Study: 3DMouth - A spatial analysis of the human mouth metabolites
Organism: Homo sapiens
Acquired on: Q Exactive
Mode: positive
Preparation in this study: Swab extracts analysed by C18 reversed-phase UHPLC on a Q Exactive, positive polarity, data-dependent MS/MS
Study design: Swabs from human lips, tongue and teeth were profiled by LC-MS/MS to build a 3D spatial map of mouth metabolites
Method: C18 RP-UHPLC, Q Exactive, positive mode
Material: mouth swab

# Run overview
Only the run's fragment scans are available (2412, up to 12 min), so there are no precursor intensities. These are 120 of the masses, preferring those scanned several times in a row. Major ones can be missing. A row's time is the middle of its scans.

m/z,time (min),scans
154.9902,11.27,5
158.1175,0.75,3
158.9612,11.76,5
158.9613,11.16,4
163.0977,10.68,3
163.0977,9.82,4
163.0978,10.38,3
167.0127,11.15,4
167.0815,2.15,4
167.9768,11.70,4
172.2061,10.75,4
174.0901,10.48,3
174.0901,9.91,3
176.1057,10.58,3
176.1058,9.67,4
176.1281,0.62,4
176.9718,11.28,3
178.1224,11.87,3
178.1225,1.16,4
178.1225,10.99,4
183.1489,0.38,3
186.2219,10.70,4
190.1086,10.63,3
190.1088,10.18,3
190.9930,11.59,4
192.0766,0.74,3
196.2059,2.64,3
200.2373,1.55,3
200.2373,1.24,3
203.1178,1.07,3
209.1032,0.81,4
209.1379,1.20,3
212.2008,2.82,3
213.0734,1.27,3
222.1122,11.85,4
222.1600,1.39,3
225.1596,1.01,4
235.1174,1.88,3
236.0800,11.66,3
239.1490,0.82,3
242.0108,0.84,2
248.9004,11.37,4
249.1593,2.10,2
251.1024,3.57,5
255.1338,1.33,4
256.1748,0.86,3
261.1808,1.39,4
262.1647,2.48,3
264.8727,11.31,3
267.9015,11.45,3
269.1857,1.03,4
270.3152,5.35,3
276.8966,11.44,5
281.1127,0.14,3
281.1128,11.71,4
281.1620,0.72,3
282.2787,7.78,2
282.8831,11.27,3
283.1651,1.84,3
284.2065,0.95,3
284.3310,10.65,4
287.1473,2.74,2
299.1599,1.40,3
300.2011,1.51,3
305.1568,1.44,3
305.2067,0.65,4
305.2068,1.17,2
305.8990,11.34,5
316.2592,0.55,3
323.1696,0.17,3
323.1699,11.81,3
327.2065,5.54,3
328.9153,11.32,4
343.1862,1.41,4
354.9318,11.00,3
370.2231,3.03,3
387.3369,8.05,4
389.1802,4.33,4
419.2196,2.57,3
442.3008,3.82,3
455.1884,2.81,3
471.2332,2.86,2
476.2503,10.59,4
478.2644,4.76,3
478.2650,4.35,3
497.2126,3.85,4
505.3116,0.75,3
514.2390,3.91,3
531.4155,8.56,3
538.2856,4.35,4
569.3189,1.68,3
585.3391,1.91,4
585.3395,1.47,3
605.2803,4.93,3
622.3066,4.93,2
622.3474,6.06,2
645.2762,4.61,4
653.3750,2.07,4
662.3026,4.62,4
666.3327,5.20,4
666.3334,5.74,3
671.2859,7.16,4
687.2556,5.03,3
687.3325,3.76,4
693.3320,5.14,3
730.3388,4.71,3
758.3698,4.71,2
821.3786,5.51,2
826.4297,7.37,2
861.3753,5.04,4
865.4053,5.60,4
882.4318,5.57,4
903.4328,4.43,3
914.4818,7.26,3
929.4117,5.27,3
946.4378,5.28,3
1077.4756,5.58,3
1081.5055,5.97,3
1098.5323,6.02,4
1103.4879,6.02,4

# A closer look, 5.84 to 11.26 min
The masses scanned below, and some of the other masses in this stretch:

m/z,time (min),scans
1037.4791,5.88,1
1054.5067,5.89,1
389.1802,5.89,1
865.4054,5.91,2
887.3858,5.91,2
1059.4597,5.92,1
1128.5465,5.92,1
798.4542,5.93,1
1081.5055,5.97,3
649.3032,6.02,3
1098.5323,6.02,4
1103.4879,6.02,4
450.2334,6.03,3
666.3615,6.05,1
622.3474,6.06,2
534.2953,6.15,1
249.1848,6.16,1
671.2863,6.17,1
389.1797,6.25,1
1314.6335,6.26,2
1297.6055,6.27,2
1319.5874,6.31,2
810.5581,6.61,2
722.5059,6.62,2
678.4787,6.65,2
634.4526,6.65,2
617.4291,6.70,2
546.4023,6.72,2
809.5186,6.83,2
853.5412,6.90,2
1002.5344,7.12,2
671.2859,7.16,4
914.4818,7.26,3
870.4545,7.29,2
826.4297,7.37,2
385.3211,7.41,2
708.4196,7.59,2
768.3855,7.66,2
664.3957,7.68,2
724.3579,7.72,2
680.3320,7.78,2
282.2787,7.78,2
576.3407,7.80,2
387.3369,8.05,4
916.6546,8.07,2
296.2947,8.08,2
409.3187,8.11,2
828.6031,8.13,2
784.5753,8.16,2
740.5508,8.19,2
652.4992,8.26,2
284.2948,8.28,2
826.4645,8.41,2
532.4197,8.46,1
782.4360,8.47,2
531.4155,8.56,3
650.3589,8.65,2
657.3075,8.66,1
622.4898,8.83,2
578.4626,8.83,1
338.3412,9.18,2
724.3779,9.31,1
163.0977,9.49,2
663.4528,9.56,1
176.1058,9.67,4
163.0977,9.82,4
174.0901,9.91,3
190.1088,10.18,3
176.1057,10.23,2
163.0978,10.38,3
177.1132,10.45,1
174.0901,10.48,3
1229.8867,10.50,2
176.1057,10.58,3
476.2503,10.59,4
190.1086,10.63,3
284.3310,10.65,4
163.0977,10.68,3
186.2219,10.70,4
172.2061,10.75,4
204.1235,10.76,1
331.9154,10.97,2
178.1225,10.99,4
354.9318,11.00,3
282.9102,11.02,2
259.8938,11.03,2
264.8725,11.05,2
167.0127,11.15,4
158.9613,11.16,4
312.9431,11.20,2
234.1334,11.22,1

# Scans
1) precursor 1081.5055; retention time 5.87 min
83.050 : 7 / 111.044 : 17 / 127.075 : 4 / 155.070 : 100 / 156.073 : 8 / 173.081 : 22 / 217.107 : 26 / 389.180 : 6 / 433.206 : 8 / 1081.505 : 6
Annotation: Tentative composition C50H81O25+. Estimated probability 0.56.
Annotated peaks:
- 1081.505 C50H81O25+ precursor
- 433.206 C20H33O10+
- 389.180 C18H29O9+
- 217.107 C10H17O5+
- 173.081 C8H13O4+
- 127.075 C7H11O2+
- 111.044 C6H7O2+
- 83.050 C5H7O+

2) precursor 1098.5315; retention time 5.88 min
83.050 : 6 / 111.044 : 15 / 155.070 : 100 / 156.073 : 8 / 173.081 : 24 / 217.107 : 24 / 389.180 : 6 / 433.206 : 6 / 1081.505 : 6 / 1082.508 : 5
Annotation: Likely formula C50H80O25 ([M+NH4]+, ion C50H84NO25+). Estimated probability 0.75.
Annotated peaks:
- 1082.508 C49H80NO25+ (CH4 lost)
- 1081.505 C50H81O25+ (NH3 lost)
- 433.206 C20H33O10+
- 389.180 C18H29O9+
- 217.107 C10H17O5+
- 173.081 C8H13O4+
- 111.044 C6H7O2+
- 83.050 C5H7O+

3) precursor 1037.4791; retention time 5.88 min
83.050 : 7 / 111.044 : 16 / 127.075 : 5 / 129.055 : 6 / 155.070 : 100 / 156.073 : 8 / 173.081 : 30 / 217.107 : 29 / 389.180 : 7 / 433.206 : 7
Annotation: Tentative composition C48H77O24+. Estimated probability 0.85.
Annotated peaks:
- 433.206 C20H33O10+
- 389.180 C18H29O9+
- 217.107 C10H17O5+
- 173.081 C8H13O4+
- 129.055 C6H9O3+
- 127.075 C7H11O2+
- 111.044 C6H7O2+
- 83.050 C5H7O+

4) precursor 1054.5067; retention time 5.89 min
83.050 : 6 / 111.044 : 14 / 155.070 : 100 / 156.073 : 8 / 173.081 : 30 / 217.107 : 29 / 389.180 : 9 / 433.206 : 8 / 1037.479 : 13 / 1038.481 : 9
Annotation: Tentative composition C48H80NO24+. Estimated probability 0.69.
Annotated peaks:
- 1038.481 C47H76NO24+ (CH4 lost)
- 1037.479 C48H77O24+ (NH3 lost)
- 433.206 C20H33O10+
- 389.180 C18H29O9+
- 217.107 C10H17O5+
- 173.081 C8H13O4+
- 111.044 C6H7O2+
- 83.050 C5H7O+

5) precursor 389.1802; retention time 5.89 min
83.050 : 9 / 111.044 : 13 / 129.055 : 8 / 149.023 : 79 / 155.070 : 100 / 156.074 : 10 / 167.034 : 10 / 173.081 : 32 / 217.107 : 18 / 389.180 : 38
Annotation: Tentatively 1,4,7,14,17-pentaoxacyclotricosane-8,13,18,23-tetrone, O=C1CCCCC(=O)OCCOC(=O)CCCCC(=O)OCCOCCO1 (C18H28O9, [M+H]+). Estimated probability 0.65.
Structure candidates for C18H28O9 [M+H]+, most likely first:
- 1,4,7,14,17-pentaoxacyclotricosane-8,13,18,23-tetrone, O=C1CCCCC(=O)OCCOC(=O)CCCCC(=O)OCCOCCO1 (0.65)
- not listed (0.35)
Annotated peaks:
- 389.180 C18H29O9+ precursor
- 217.107 C10H17O5+ (C8H12O4 lost)
- 173.081 C8H13O4+
- 167.034 C8H7O4+
- 149.023 C8H5O3+
- 129.055 C6H9O3+
- 111.044 C6H7O2+
- 83.050 C5H7O+

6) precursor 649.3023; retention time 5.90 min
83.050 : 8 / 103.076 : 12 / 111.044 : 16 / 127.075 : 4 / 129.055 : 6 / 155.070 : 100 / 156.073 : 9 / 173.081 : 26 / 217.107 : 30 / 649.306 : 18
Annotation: Tentative composition C30H49O15+. Estimated probability 0.66.
Structure candidates for C30H48O15 [M+H]+, most likely first:
- O=C1CCCCC(=O)OCCOCCOC(=O)CCCCC(=O)OCCOCCOC(=O)CCCCC(=O)OCCOCCO1 (in silico) (0.22)
- not listed (0.78)
Annotated peaks:
- 649.306 C30H49O15+ precursor
- 217.107 C10H17O5+
- 173.081 C8H13O4+
- 129.055 C6H9O3+
- 127.075 C7H11O2+
- 111.044 C6H7O2+
- 103.076 C5H11O2+
- 83.050 C5H7O+

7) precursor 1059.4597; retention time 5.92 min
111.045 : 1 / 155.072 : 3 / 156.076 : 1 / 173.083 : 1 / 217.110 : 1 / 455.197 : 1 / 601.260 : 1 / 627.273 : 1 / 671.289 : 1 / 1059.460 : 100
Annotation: Tentative composition C48H76NaO24+. Another ion of the same compound would help confirm this. Estimated probability 0.75.
Annotated peaks:
- 1059.460 C48H76NaO24+ precursor
- 627.273 C23H47O19+
- 111.045 C6H7O2+

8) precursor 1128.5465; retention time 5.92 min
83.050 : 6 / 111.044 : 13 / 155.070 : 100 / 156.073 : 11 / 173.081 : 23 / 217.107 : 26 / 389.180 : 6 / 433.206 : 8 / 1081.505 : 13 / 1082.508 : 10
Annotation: Tentative composition C51H86NO26+. Estimated probability 0.67.
Annotated peaks:
- 1082.508 C49H80NO25+ (C2H6O lost)
- 1081.505 C50H81O25+ (CH5NO lost)
- 433.206 C20H33O10+
- 389.180 C18H29O9+
- 217.107 C10H17O5+
- 173.081 C8H13O4+
- 111.044 C6H7O2+
- 83.050 C5H7O+

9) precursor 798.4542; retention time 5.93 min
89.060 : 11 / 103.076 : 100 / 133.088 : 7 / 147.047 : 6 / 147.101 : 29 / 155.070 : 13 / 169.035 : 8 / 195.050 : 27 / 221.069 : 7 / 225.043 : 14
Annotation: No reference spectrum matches. Formula: undetermined. Fragments with one fitting formula: 89.060 C4H9O2+.

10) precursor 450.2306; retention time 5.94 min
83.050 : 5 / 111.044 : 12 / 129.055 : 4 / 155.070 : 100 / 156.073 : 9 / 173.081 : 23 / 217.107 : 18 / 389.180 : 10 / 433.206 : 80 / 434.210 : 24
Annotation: Likely 1,4,7,14,17,20-hexaoxacyclohexacosane-8,13,21,26-tetrone, O=C1CCCCC(=O)OCCOCCOC(=O)CCCCC(=O)OCCOCCO1 (C20H32O10, [M+NH4]+). Estimated probability 0.74. Likely class: Carboxylic acids and derivatives.
Structure candidates for C20H32O10 [M+NH4]+, most likely first:
- 1,4,7,14,17,20-hexaoxacyclohexacosane-8,13,21,26-tetrone, O=C1CCCCC(=O)OCCOCCOC(=O)CCCCC(=O)OCCOCCO1 (0.74)
- not listed (0.26)
Annotated peaks:
- 433.206 C20H33O10+ (NH3 lost)
- 389.180 C18H29O9+ (C2H7NO lost)
- 217.107 C10H17O5+
- 173.081 C8H13O4+
- 129.055 C6H9O3+
- 111.044 C6H7O2+
- 83.050 C5H7O+

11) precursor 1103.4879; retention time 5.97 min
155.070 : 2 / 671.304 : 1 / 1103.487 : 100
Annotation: Elutes with scan 2, and together they fit one molecule, C50H80O25, as [M+NH4]+ there and [M+Na]+ here. Without that clue: Tentative composition C52H79O25+. A better scan would help confirm this. Estimated probability 0.74.
Structure candidates for C52H78O25 [M+H]+, most likely first:
- COCC1OC(OC2C(COCc3ccccc3)OC(C)C(OC)C2OC)C(OC)C(OC)C1OC1OC(CO)C(OC2OC(CO)C(OC3OC4COC(c5ccccc5)OC4C(O)C3O)C(O)C2O)C(OC)C1OC (0.11)
- not listed (0.89)

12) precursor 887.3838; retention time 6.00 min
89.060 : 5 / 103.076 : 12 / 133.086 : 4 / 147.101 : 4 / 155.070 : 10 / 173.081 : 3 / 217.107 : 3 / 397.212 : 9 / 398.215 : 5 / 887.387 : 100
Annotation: Likely formula C40H64O20 ([M+Na]+, ion C40H64NaO20+). Another ion of the same compound would help confirm this. Estimated probability 0.79.
Annotated peaks:
- 887.387 C40H64NaO20+ precursor
- 173.081 C8H13O4+
- 147.101 C7H15O3+
- 133.086 C6H13O3+
- 103.076 C5H11O2+
- 89.060 C4H9O2+

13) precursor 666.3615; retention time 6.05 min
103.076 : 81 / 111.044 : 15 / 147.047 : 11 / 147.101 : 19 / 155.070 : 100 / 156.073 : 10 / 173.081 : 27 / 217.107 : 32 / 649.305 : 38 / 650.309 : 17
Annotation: Tentative composition C27H56NO17+. Estimated probability 0.55.
Annotated peaks:
- 217.107 C10H17O5+
- 173.081 C8H13O4+
- 147.101 C7H15O3+
- 111.044 C6H7O2+
- 103.076 C5H11O2+

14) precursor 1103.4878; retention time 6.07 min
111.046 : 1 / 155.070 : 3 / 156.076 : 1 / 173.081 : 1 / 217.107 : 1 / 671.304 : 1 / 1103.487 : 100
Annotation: Elutes with scan 2, and the two masses fit one molecule, C50H80O25, as [M+NH4]+ there and [M+Na]+ here. Going by this scan only: Tentative composition C52H79O25+. A better scan would help confirm this. Estimated probability 0.74.
Structure candidates for C52H78O25 [M+H]+, most likely first:
- COCC1OC(OC2C(COCc3ccccc3)OC(C)C(OC)C2OC)C(OC)C(OC)C1OC1OC(CO)C(OC2OC(CO)C(OC3OC4COC(c5ccccc5)OC4C(O)C3O)C(O)C2O)C(OC)C1OC (0.11)
- not listed (0.89)
Annotated peaks:
- 1103.487 C52H79O25+ precursor
- 217.107 C10H17O5+
- 173.081 C8H13O4+
- 111.046 C6H7O2+

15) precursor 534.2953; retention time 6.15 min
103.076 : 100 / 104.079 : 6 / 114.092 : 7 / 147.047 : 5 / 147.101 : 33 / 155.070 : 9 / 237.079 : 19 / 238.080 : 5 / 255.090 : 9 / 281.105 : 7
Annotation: Tentative composition C22H48NO11S+. Estimated probability 0.75.
Annotated peaks:
- 281.105 C11H21O6S+
- 255.090 C9H19O6S+
- 237.079 C9H17O5S+
- 147.101 C7H15O3+
- 147.047 C6H11O2S+
- 103.076 C5H11O2+

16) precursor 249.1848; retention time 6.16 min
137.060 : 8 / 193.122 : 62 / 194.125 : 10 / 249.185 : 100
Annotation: Likely 3',5'-Bis(tert-butyl)-4'-hydroxyacetophenone, CC(=O)c1cc(C(C)(C)C)c(O)c(C(C)(C)C)c1 (C16H24O2, [M+H]+). Estimated probability 0.86.
Structure candidates for C16H24O2 [M+H]+, most likely first:
- 3',5'-Bis(tert-butyl)-4'-hydroxyacetophenone, CC(=O)c1cc(C(C)(C)C)c(O)c(C(C)(C)C)c1 (0.86)
- 1-(3,5-dibutyl-4-hydroxyphenyl)ethanone, CCCCc1cc(C(C)=O)cc(CCCC)c1O (0.04)
- not listed (0.10)
Annotated peaks:
- 249.185 C16H25O2+ precursor
- 193.122 C12H17O2+ (*c1cc(C(C)=O)cc(C(C)(C)C)c1O)
- 137.060 C8H9O2+ (C8H16 lost)

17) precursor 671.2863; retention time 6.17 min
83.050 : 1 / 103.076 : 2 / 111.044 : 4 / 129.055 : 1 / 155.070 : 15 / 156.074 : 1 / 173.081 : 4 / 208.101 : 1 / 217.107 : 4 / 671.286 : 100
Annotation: Likely formula C30H48O15 ([M+Na]+, ion C30H48NaO15+). Another ion of the same compound would help confirm this. Estimated probability 0.77.
Annotated peaks:
- 671.286 C30H48NaO15+ precursor
- 173.081 C8H13O4+
- 129.055 C6H9O3+
- 111.044 C6H7O2+
- 103.076 C5H11O2+
- 83.050 C5H7O+

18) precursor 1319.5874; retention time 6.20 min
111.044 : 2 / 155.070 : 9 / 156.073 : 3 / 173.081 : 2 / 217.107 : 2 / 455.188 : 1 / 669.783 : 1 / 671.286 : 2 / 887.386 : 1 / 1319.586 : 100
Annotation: Likely formula C30H48O15 ([2M+Na]+, ion C60H96NaO30+). Estimated probability 0.85. Likely class: Carboxylic acids and derivatives. Another ion of the same compound would help confirm this.
Annotated peaks:
- 1319.586 C60H96NaO30+ precursor
- 887.386 C40H64NaO20+
- 173.081 C8H13O4+
- 111.044 C6H7O2+

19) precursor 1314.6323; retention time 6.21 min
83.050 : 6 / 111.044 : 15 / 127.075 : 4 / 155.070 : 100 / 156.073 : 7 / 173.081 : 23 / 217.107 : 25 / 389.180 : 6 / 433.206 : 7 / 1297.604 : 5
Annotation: Elutes with scan 18, and together they fit one molecule, C30H48O15, as [2M+Na]+ there and [2M+NH4]+ here. The ion is then C60H100NO30+.
Annotated peaks:
- 1297.604 C60H97O30+ (NH3 lost)
- 433.206 C20H33O10+
- 389.180 C18H29O9+
- 217.107 C10H17O5+
- 173.081 C8H13O4+
- 127.075 C7H11O2+
- 111.044 C6H7O2+
- 83.050 C5H7O+

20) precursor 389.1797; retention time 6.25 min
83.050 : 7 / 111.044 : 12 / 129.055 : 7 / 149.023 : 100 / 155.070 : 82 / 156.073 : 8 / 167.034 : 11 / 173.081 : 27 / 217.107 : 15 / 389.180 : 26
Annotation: Tentatively 1,4,7,14,17-pentaoxacyclotricosane-8,13,18,23-tetrone, O=C1CCCCC(=O)OCCOC(=O)CCCCC(=O)OCCOCCO1 (C18H28O9, [M+H]+). Estimated probability 0.65.
Structure candidates for C18H28O9 [M+H]+, most likely first:
- 1,4,7,14,17-pentaoxacyclotricosane-8,13,18,23-tetrone, O=C1CCCCC(=O)OCCOC(=O)CCCCC(=O)OCCOCCO1 (0.65)
- not listed (0.35)
Annotated peaks:
- 389.180 C18H29O9+ precursor
- 217.107 C10H17O5+ (C8H12O4 lost)
- 173.081 C8H13O4+
- 167.034 C8H7O4+
- 149.023 C8H5O3+
- 129.055 C6H9O3+
- 111.044 C6H7O2+
- 83.050 C5H7O+

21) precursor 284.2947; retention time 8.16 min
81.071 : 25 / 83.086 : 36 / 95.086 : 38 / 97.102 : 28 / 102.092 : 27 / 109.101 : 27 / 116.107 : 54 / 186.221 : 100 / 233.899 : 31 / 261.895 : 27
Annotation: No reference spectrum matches. Ranked ion formulas (unconfirmed): C18H38NO+, score 0.71. The first would be C18H37NO as [M+H]+. Assuming C18H38NO+: fragments: 186.221 C12H28N+, 116.107 C6H14NO+, 109.101 C8H13+, 102.092 C5H12NO+, 97.102 C7H13+, 95.086 C7H11+, 83.086 C6H11+, 81.071 C6H9+.

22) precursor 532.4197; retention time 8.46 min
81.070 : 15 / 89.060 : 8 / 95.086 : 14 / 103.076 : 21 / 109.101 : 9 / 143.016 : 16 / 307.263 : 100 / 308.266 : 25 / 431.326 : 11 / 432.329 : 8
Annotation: Likely formula C29H54O7 ([M+NH4]+, ion C29H58NO7+). Much of the strong signal is not assigned to this ion.

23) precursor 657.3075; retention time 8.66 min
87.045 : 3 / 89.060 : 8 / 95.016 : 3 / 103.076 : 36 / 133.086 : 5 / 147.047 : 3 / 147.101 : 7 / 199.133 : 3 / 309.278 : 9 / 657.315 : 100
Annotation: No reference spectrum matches. Formula: undetermined. Fragments with one fitting formula: 89.060 C4H9O2+, 87.045 C4H7O2+. Often a marker: 89.060 (polyethylene glycol unit); isomers are possible.

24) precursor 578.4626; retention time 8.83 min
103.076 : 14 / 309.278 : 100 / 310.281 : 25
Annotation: Likely formula C31H60O8 ([M+NH4]+, ion C31H64NO8+). Estimated probability 0.99. Likely class: Fatty Acyls.
Structure candidates for C31H60O8 [M+NH4]+, most likely first:
- CCCCCCCCC=CCCCCCCCC(=O)OCCOCCOCCOCCOCCOCCOC (in silico) (0.17)
- not listed (0.83)
Annotated peaks:
- 309.278 C20H37O2+
- 103.076 C5H11O2+

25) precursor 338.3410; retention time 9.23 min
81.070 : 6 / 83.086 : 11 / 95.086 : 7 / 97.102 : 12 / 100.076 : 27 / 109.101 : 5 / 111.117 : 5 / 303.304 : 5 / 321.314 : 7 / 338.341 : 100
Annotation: Likely formula C22H43NO ([M+H]+, ion C22H44NO+). Estimated probability 0.95. Likely class: Fatty Acyls.
Annotated peaks:
- 338.341 C22H44NO+ precursor
- 321.314 C22H41O+ (NH3 lost)
- 303.304 C22H39+ (H2O + NH3 lost)
- 111.117 C8H15+
- 109.101 C8H13+
- 100.076 C5H10NO+
- 97.102 C7H13+
- 95.086 C7H11+
- 83.086 C6H11+
- 81.070 C6H9+

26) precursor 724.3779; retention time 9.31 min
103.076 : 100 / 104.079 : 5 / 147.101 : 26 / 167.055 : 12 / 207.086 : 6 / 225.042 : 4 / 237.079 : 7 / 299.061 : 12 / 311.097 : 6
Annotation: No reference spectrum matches. Ranked ion formulas (unconfirmed): C33H58NO16+, score 0.37.

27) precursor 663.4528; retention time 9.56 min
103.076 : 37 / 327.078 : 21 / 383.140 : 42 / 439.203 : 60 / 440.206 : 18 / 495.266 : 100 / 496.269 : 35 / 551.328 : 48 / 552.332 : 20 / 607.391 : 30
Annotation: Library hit: Tris(2,4-di-tert-butylphenyl)phosphate; C42H63O4P; [M+H]+; CC(C)(C)c1ccc(OP(=O)(Oc2ccc(C(C)(C)C)cc2C(C)(C)C)Oc2ccc(C(C)(C)C)cc2C(C)(C)C)c(C(C)(C)C)c1. Belongs to Organic acids and derivatives / Organic phosphoric acids and derivatives.
Annotated peaks:
- 607.391 C38H56O4P+ (C4H8 lost)
- 551.328 C34H48O4P+ (C8H16 lost)
- 495.266 C30H40O4P+ (C12H24 lost)
- 439.203 C26H32O4P+
- 383.140 C22H24O4P+
- 327.078 C18H16O4P+

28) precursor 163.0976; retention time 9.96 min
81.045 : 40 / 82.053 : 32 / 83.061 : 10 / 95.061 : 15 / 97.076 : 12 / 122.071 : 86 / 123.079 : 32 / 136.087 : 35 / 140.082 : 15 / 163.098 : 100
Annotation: Ion formula C8H11N4+; adduct and structure open. Estimated probability 1.00.
Annotated peaks:
- 163.098 C8H11N4+ precursor
- 136.087 C7H10N3+ (HCN lost)
- 122.071 C6H8N3+ (C2H3N lost)
- 97.076 C5H9N2+ (C3H2N2 lost)
- 95.061 C5H7N2+ (C3H4N2 lost)
- 83.061 C4H7N2+ (C4H4N2 lost)
- 81.045 C4H5N2+ (C4H6N2 lost)

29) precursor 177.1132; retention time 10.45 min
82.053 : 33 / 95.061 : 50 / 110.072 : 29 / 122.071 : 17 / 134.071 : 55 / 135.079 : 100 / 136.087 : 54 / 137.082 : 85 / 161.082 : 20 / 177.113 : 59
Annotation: Ion formula C9H13N4+; adduct and structure open. Estimated probability 0.99.
Annotated peaks:
- 177.113 C9H13N4+ precursor
- 161.082 C8H9N4+ (CH4 lost)
- 137.082 C6H9N4+ (C3H4 lost)
- 136.087 C7H10N3+ (C2H3N lost)
- 134.071 C7H8N3+ (C2H5N lost)
- 122.071 C6H8N3+ (C3H5N lost)
- 110.072 C5H8N3+ (C4H5N lost)
- 95.061 C5H7N2+ (C4H6N2 lost)

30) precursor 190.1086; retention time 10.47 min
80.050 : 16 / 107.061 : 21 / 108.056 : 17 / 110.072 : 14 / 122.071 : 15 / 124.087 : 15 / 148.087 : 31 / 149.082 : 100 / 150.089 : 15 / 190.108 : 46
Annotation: Ion formula C9H12N5+; adduct and structure open. Estimated probability 0.97.
Annotated peaks:
- 190.108 C9H12N5+ precursor
- 149.082 C7H9N4+ (C2H3N lost)
- 148.087 C8H10N3+ (CH2N2 lost)
- 124.087 C6H10N3+ (C3H2N2 lost)
- 122.071 C6H8N3+ (C3H4N2 lost)
- 110.072 C5H8N3+ (C4H4N2 lost)
- 108.056 C5H6N3+ (C4H6N2 lost)
- 107.061 C6H7N2+ (C3H5N3 lost)
- 80.050 C5H6N+ (C4H6N4 lost)

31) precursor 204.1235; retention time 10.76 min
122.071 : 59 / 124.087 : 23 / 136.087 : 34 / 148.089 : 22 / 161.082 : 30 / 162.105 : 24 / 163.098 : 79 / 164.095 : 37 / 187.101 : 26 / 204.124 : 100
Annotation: Ion formula C10H14N5+; adduct and structure open. Estimated probability 1.00.
Annotated peaks:
- 204.124 C10H14N5+ precursor
- 163.098 C8H11N4+ (C2H3N lost)
- 161.082 C8H9N4+ (C2H5N lost)
- 136.087 C7H10N3+ (C3H4N2 lost)
- 124.087 C6H10N3+ (C4H4N2 lost)
- 122.071 C6H8N3+ (C4H6N2 lost)

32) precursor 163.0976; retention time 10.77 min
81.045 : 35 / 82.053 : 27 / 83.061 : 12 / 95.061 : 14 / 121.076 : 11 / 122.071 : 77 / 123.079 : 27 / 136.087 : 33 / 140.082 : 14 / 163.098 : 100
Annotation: Ion formula C8H11N4+; adduct and structure open. Estimated probability 1.00.
Annotated peaks:
- 163.098 C8H11N4+ precursor
- 136.087 C7H10N3+ (HCN lost)
- 122.071 C6H8N3+ (C2H3N lost)
- 121.076 C7H9N2+ (CH2N2 lost)
- 95.061 C5H7N2+ (C3H4N2 lost)
- 83.061 C4H7N2+ (C4H4N2 lost)
- 81.045 C4H5N2+ (C4H6N2 lost)

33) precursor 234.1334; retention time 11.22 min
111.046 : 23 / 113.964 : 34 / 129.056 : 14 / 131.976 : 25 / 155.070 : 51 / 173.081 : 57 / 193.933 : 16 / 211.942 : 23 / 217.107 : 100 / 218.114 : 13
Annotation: Tentatively Lactone G (AA-DEG), O=C1CCCCC(=O)OCCOCCO1 or a related isomer (C10H16O5, [M+NH4]+). Estimated probability 0.66.
Structure candidates for C10H16O5 [M+NH4]+, most likely first:
- Lactone G (AA-DEG), O=C1CCCCC(=O)OCCOCCO1 (0.43)
- 1,2,7-trioxacyclotridecane-8,13-dione, O=C1CCCCC(=O)OOCCCCO1 (0.03)
- not listed (0.54)
Annotated peaks:
- 217.107 C10H17O5+ (NH3 lost)
- 173.081 C8H13O4+ (C2H7NO lost)
- 129.056 C6H9O3+ (C4H11NO2 lost)
- 111.046 C6H7O2+

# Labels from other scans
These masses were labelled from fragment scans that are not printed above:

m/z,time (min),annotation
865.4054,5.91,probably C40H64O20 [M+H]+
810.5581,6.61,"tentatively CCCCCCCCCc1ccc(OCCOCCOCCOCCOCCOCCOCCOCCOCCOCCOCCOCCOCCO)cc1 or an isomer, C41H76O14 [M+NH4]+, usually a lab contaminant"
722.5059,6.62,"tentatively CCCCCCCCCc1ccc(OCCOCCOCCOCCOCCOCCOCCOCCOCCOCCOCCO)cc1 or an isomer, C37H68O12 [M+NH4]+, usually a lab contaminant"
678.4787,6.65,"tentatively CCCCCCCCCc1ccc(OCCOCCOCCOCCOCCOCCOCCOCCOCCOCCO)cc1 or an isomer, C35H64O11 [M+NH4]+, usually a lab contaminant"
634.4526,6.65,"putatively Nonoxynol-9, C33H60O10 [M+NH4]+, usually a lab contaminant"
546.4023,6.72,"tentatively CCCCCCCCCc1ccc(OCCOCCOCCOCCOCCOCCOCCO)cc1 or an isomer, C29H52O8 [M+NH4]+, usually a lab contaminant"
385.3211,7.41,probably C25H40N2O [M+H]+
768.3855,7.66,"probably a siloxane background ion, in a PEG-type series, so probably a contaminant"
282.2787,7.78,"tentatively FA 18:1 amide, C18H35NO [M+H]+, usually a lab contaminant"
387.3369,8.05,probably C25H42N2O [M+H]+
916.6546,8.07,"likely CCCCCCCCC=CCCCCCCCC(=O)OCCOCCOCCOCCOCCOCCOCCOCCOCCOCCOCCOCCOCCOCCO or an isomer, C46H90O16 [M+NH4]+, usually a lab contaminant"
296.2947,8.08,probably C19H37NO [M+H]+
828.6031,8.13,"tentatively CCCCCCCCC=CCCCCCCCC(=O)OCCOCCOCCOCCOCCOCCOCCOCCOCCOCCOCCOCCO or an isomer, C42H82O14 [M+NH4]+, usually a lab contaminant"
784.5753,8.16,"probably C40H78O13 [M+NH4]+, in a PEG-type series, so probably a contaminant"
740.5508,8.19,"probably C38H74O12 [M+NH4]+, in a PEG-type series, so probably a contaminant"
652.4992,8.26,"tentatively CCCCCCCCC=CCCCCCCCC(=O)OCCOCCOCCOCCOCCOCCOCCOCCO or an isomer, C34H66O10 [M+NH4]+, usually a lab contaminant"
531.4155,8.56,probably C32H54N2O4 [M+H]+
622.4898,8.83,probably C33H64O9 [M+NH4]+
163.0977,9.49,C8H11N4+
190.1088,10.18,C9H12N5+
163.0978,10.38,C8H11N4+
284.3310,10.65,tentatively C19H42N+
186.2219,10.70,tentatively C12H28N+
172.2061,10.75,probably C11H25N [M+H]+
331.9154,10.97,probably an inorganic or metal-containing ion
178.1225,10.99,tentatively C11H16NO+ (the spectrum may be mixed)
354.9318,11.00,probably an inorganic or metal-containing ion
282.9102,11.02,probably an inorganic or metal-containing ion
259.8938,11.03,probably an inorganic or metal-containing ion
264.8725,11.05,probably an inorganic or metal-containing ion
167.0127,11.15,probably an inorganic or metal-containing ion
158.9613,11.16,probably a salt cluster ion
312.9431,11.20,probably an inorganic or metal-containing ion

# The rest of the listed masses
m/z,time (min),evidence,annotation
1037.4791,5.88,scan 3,tentatively C48H77O24+
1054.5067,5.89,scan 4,tentatively C48H80NO24+
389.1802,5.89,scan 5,"tentatively 1,4,7,14,17-pentaoxacyclotricosane-8,13,18,23-tetrone, C18H28O9 [M+H]+, usually a lab contaminant"
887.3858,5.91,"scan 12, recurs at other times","probably C40H64O20 [M+Na]+ (perhaps background, or a peak's tail)"
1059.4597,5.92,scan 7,tentatively C48H76NaO24+
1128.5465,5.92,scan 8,tentatively C51H86NO26+
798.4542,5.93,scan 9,unknown
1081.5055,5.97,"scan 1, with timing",probably [M+H]+ of the molecule that gives 1098.5323 (C50H80O25)
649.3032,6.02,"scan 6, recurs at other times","tentatively C30H49O15+ (perhaps background, or a peak's tail)"
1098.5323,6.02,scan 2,probably C50H80O25 [M+NH4]+
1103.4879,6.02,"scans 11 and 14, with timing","tentatively C52H79O25+, though it may just be [M+Na]+ of the molecule that gives 1098.5323 (C50H80O25)"
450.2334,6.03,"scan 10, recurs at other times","likely 1,4,7,14,17,20-hexaoxacyclohexacosane-8,13,21,26-tetrone, C20H32O10 [M+NH4]+, usually a lab contaminant (perhaps background, or a peak's tail)"
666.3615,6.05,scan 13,tentatively C27H56NO17+
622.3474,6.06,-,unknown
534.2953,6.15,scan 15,tentatively C22H48NO11S+
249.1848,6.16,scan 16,"likely 3',5'-Bis(tert-butyl)-4'-hydroxyacetophenone, C16H24O2 [M+H]+, usually a lab contaminant"
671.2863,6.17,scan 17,probably C30H48O15 [M+Na]+
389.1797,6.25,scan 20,"tentatively 1,4,7,14,17-pentaoxacyclotricosane-8,13,18,23-tetrone, C18H28O9 [M+H]+, usually a lab contaminant"
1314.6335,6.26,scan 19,probably C30H48O15 [2M+NH4]+
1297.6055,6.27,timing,probably [2M+H]+ of the molecule that gives 1314.6335 (C30H48O15)
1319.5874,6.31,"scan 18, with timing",probably [2M+Na]+ of the molecule that gives 1314.6335 (C30H48O15)
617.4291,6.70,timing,"probably [M+H]+ of the molecule that gives 634.4526 (putatively Nonoxynol-9), usually a lab contaminant"
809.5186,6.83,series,"probably a PEG-type polymer or detergent, one of a series 44.026 Da apart in neutral mass"
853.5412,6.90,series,"probably a PEG-type polymer or detergent, one of a series 44.026 Da apart in neutral mass"
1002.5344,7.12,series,"probably a PEG-type polymer or detergent, one of a series 44.026 Da apart in neutral mass"
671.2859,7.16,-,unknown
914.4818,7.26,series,"probably a PEG-type polymer or detergent, one of a series 44.026 Da apart in neutral mass"
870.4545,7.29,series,"probably a PEG-type polymer or detergent, one of a series 44.026 Da apart in neutral mass"
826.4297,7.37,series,"probably a PEG-type polymer or detergent, one of a series 44.026 Da apart in neutral mass"
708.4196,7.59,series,"probably a PEG-type polymer or detergent, one of a series 44.026 Da apart in neutral mass"
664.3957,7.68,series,"probably a PEG-type polymer or detergent, one of a series 44.026 Da apart in neutral mass"
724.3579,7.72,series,"probably a PEG-type polymer or detergent, one of a series 44.026 Da apart in neutral mass"
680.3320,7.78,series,"probably a PEG-type polymer or detergent, one of a series 44.026 Da apart in neutral mass"
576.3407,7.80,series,"probably a PEG-type polymer or detergent, one of a series 44.026 Da apart in neutral mass"
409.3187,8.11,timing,probably [M+Na]+ of the molecule that gives 387.3369 (C25H42N2O)
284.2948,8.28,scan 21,unknown
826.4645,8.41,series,"probably a PEG-type polymer or detergent, one of a series 44.026 Da apart in neutral mass"
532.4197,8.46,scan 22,"probably C29H54O7 [M+NH4]+ (the spectrum may be mixed), in a PEG-type series, so probably a contaminant"
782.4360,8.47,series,"probably a PEG-type polymer or detergent, one of a series 44.026 Da apart in neutral mass"
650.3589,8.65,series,"probably a PEG-type polymer or detergent, one of a series 44.026 Da apart in neutral mass"
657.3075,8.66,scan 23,unknown
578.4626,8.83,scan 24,probably C31H60O8 [M+NH4]+
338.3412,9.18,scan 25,probably C22H43NO [M+H]+
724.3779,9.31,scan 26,unknown
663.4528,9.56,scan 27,"putatively Tris(2,4-di-tert-butylphenyl)phosphate, C42H63O4P [M+H]+, usually a lab contaminant"
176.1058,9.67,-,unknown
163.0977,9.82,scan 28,C8H11N4+
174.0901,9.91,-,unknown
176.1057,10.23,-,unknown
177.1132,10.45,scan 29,C9H13N4+
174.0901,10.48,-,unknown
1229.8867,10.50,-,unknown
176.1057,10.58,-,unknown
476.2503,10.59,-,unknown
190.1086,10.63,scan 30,C9H12N5+
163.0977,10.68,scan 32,C8H11N4+
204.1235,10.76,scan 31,C10H14N5+
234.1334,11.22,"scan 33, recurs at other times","tentatively Lactone G (AA-DEG) or an isomer, C10H16O5 [M+NH4]+, usually a lab contaminant (perhaps background, or a peak's tail)"

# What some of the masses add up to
- At 6.02 min, 2 masses probably come from one molecule, C50H80O25: 1098.5323 [M+NH4]+ and 1081.5055 [M+H]+.
- At 6.26 min, 3 masses probably come from one molecule, C30H48O15: 1314.6335 [2M+NH4]+, 1297.6055 [2M+H]+ and 1319.5874 [2M+Na]+.
- At 6.65 min, 2 masses probably come from one molecule, putatively Nonoxynol-9 (C33H60O10), usually a lab contaminant: 634.4526 [M+NH4]+ and 617.4291 [M+H]+.
- At 8.05 min, 2 masses probably come from one molecule, C25H42N2O: 387.3369 [M+H]+ and 409.3187 [M+Na]+.